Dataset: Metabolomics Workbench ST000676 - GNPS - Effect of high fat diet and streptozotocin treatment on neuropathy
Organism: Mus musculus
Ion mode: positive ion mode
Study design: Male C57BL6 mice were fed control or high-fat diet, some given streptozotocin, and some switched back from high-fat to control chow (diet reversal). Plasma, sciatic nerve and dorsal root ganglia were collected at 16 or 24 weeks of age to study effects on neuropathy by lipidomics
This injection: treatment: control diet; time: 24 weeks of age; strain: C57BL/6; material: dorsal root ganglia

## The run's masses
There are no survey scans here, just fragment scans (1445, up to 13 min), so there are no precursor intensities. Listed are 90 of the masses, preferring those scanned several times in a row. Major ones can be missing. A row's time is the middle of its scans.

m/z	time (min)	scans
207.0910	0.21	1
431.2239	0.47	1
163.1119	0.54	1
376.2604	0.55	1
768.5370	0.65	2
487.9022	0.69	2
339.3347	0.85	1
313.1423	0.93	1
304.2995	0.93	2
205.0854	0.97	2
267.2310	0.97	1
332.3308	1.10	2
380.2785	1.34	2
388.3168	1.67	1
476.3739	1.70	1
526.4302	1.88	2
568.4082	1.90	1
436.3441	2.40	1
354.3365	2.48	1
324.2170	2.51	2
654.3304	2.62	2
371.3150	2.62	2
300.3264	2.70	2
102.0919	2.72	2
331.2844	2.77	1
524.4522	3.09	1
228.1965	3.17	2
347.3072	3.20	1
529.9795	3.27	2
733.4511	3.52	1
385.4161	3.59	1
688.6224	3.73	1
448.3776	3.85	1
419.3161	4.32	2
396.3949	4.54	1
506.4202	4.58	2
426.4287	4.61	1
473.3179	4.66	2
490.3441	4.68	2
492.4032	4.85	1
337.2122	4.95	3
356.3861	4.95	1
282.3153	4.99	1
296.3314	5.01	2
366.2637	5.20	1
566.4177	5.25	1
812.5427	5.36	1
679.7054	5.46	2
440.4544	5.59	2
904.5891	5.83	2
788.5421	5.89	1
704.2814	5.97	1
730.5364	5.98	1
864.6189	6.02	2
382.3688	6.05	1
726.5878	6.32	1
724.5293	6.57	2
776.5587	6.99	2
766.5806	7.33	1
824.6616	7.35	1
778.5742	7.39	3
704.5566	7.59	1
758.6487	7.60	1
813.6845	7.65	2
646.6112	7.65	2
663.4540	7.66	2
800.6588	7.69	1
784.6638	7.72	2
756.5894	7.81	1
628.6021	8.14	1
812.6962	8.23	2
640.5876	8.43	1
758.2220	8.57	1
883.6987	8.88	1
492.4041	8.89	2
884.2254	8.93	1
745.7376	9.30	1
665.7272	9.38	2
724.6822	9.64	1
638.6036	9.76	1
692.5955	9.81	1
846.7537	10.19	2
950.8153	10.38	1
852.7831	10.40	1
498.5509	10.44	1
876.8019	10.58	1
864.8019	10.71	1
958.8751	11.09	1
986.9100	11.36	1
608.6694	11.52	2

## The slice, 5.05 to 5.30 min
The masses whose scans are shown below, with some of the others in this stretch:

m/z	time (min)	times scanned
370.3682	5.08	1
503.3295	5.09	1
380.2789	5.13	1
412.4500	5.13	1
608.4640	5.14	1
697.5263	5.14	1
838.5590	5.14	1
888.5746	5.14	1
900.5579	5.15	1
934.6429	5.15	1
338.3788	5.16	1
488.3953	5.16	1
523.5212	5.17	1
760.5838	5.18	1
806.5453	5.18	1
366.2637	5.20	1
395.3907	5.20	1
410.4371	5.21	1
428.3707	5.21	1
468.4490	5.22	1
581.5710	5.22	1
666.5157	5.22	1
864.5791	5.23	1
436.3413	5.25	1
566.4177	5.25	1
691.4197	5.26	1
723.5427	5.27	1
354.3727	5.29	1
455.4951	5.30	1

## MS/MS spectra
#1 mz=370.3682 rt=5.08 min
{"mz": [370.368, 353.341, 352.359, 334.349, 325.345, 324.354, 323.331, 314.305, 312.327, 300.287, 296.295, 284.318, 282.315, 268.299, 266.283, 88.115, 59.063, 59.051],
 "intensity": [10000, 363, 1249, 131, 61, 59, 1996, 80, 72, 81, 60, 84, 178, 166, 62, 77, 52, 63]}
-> Ion C23H48NO2+, likely [M+H]+ of C23H47NO2; structure open.
Assigned peaks:
  370.368: C23H48NO2+ precursor
  353.341: C23H45O2+ (NH3 lost)
  352.359: C23H46NO+ (H2O lost)
  334.349: C23H44N+ (2 H2O lost)
  323.331: C22H43O+ (CH5NO lost)
  314.305: C19H40NO2+ (C4H8 lost)
  282.315: C19H40N+ (C4H8O2 lost)
  268.299: C18H38N+

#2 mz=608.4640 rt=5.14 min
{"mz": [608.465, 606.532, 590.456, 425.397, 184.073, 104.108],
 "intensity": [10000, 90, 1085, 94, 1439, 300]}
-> LPC 24:0, C32H66NO7P, [M+H]+; lysophosphatidylcholine by its class-specific fragments.
Assigned peaks:
  608.465: C32H67NO7P+ precursor
  590.456: C32H65NO6P+ (H2O lost)
  425.397: C27H53O3+
  184.073: C5H15NO4P+
  104.108: C5H14NO+

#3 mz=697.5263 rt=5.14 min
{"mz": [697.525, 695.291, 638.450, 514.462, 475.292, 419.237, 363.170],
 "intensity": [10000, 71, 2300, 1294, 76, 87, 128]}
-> [M+Na]+ of SM 32:1;O2, C37H75N2O6P.
Assigned peaks:
  697.525: C37H75N2NaO6P+ precursor
  638.450: C34H66NNaO6P+ (C3H9N lost)

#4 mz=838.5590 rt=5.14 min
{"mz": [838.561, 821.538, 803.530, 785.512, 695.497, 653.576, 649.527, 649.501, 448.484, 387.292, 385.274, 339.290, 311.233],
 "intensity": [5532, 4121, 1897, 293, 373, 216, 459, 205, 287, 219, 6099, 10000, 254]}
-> Best ion formula, uncertain: C46H81NO10P+.
Assigned peaks:
  838.561: C46H81NO10P+ precursor
  821.538: C46H78O10P+ (NH3 lost)
  339.290: C21H39O3+

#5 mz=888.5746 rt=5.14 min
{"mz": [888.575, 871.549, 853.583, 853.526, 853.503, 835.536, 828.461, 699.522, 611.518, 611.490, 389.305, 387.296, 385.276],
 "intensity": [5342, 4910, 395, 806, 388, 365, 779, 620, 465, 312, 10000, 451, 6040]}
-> The ion is C50H83NO10P+. Class: Glycerophospholipids.
Assigned peaks:
  888.575: C50H83NO10P+ precursor
  871.549: C50H80O10P+ (NH3 lost)
  389.305: C25H41O3+

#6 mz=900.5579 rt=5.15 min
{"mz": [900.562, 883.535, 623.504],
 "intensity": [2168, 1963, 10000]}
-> Ion C47H83NO13P+, likely [M+NH4]+ of C47H79O13P; structure open. Class: Glycerophospholipids.
Assigned peaks:
  900.562: C47H83NO13P+ precursor
  883.535: C47H80O13P+ (NH3 lost)

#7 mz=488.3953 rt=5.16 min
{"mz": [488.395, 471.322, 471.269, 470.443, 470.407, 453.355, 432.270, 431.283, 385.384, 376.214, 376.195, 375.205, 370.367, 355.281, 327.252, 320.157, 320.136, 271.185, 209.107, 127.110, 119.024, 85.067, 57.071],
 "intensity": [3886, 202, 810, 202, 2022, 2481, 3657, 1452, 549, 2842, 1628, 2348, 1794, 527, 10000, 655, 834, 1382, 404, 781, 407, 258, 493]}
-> Best ion formula, uncertain: C27H54NO6+.

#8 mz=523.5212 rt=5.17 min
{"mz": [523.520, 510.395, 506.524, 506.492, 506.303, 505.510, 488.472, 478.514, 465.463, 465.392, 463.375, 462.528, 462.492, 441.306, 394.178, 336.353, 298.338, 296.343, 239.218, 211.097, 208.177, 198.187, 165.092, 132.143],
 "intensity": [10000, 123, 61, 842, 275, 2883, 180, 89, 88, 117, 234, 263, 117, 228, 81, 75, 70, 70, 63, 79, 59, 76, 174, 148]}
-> Best ion formula, uncertain: C33H67N2O2+.
Assigned peaks:
  523.520: C33H67N2O2+ precursor
  506.492: C33H64NO2+ (NH3 lost)
  505.510: C33H65N2O+ (H2O lost)
  165.092: C10H13O2+
Candidates for C33H66N2O2 [M+H]+, with the chance of each:
  5-amino-4-oxo-2-tetradecylnonadecanamide, CCCCCCCCCCCCCCC(N)C(=O)CC(CCCCCCCCCCCCCC)C(N)=O 10%
  not listed 90%

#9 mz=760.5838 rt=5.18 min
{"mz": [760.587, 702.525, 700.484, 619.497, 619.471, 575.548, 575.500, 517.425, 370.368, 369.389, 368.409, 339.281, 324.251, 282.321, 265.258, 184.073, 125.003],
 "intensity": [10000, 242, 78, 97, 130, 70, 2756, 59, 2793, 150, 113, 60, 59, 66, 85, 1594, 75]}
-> Lipid: PC 34:1 (C42H82NO8P, [M+H]+).
Assigned peaks:
  760.587: C42H83NO8P+ precursor
  619.471: C34H68O7P+
  575.500: C37H67O4+
  370.368: C23H48NO2+
  184.073: C5H15NO4P+

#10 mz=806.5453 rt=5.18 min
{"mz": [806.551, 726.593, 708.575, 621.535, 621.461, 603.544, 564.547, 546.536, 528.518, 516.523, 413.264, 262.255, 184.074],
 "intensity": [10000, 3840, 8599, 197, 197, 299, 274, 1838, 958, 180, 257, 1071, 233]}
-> Tentatively the lipid SHexCer 36:2;O2 (C42H79NO11S, [M+H]+).
Assigned peaks:
  806.551: C42H80NO11S+ precursor
  726.593: C42H80NO8+ (SO3 lost)
  708.575: C42H78NO7+ (H2O4S lost)

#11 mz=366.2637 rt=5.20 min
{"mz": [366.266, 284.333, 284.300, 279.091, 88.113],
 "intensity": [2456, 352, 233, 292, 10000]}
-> Best ion formula, uncertain: C21H36NO4+.
Assigned peaks:
  366.266: C21H36NO4+ precursor
  88.113: C5H14N+

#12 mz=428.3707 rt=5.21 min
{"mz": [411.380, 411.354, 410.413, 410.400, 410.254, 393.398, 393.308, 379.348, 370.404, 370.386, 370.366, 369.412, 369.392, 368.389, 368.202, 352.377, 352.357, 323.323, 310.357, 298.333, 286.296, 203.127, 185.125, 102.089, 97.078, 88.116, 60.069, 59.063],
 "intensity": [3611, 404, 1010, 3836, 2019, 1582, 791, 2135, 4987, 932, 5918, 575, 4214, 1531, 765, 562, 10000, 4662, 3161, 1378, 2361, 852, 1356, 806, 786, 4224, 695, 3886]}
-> Best ion formula, uncertain: C25H50NO4+. A better scan would help confirm this.

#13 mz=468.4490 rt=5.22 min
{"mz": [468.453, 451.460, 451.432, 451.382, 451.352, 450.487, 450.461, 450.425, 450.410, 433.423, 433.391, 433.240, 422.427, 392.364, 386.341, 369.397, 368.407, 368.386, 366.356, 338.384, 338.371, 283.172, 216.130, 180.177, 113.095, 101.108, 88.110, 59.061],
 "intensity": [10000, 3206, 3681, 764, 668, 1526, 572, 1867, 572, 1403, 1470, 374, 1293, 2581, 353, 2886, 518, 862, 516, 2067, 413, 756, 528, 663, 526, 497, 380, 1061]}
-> Fragments with one fitting formula: 101.108 C5H13N2+, 59.061 C2H7N2+. No confident formula. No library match.

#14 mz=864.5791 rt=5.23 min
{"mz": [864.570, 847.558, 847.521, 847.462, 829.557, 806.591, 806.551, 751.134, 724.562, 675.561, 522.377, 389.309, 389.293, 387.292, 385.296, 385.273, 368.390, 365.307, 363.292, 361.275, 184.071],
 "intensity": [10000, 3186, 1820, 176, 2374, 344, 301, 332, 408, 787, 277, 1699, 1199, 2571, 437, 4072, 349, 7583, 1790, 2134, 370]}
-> The ion is C48H83NO10P+.
Assigned peaks:
  864.570: C48H83NO10P+ precursor
  829.557: C48H80NO8P+•
  724.562: C42H79NO6P+
  389.309: C28H39N+•
  389.293: C24H39NO3+•
  385.296: C22H41O5+
  368.390: C24H50NO+
  365.307: C23H41O3+
  361.275: C23H37O3+

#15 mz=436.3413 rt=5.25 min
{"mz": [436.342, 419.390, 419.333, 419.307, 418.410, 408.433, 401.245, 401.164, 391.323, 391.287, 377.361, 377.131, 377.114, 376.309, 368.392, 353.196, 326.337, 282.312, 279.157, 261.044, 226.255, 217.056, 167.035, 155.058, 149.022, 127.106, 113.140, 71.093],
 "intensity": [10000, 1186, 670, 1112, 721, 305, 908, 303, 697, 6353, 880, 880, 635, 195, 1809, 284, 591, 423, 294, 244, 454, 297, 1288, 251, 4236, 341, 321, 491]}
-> Best ion formula, uncertain: C26H46NO4+.
Assigned peaks:
  436.342: C26H46NO4+ precursor
  391.323: C25H43O3+ (CH3NO lost)
  391.287: C24H39O4+ (C2H7N lost)
  167.035: C8H7O4+
  149.022: C8H5O3+
Candidates for C26H42O4 [M+NH4]+, with the chance of each:
  Dinonyl phthalate, CCCCCCCCCOC(=O)c1ccccc1C(=O)OCCCCCCCCC 11%
  2-octadecoxycarbonylbenzoic acid, CCCCCCCCCCCCCCCCCCOC(=O)c1ccccc1C(=O)O 7%
  Octyl decyl phthalate, CCCCCCCCCCOC(=O)c1ccccc1C(=O)OCCCCCCCC 4%
  bis(2-ethylheptyl) benzene-1,2-dicarboxylate, CCCCCC(CC)COC(=O)c1ccccc1C(=O)OCC(CC)CCCCC 4%
  not listed 74%

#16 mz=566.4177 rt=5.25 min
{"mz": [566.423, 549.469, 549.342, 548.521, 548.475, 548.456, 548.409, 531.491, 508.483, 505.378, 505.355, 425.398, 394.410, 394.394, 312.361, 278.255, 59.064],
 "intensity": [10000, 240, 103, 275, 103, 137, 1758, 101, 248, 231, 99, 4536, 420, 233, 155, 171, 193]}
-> [M+H]+ of LPE 24:0, C29H60NO7P (rule-based lipid annotation).
Assigned peaks:
  566.423: C29H61NO7P+ precursor
  548.409: C29H59NO6P+ (H2O lost)
  425.398: C27H53O3+

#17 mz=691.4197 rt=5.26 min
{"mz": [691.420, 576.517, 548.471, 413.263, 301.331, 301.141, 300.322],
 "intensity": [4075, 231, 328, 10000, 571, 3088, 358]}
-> The ion is C40H60NaO8+. A better scan would help confirm this.

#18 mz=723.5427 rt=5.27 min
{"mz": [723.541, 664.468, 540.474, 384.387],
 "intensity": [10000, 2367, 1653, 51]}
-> Ion C39H77N2NaO6P+, likely [M+Na]+ of C39H77N2O6P; structure open.
Assigned peaks:
  723.541: C39H77N2NaO6P+ precursor
  664.468: C36H68NNaO6P+ (C3H9N lost)

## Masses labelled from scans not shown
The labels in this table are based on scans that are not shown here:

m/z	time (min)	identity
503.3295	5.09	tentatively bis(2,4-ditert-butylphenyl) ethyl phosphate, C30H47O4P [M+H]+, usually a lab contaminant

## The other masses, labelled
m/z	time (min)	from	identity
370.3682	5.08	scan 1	probably C23H47NO2 [M+H]+
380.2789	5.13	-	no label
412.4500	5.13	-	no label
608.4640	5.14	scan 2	LPC 24:0, C32H66NO7P [M+H]+
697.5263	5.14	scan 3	SM 32:1;O2, C37H75N2O6P [M+Na]+
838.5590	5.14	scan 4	tentatively C46H81NO10P+
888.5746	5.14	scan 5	C50H83NO10P+
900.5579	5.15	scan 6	probably C47H79O13P [M+NH4]+
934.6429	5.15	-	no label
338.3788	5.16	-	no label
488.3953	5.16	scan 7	tentatively C27H54NO6+
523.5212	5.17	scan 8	tentatively C33H67N2O2+
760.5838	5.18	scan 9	PC 34:1, C42H82NO8P [M+H]+
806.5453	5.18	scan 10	tentatively SHexCer 36:2;O2, C42H79NO11S [M+H]+
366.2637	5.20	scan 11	tentatively C21H36NO4+
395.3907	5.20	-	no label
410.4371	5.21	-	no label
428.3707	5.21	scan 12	tentatively C25H50NO4+
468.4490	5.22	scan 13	no label
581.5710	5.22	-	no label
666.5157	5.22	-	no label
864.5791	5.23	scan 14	C48H83NO10P+
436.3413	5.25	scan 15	tentatively C26H46NO4+
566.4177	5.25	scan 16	LPE 24:0, C29H60NO7P [M+H]+
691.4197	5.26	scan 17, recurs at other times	probably C40H60NaO8+ (perhaps background, or a peak's tail)
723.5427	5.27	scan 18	probably C39H77N2O6P [M+Na]+
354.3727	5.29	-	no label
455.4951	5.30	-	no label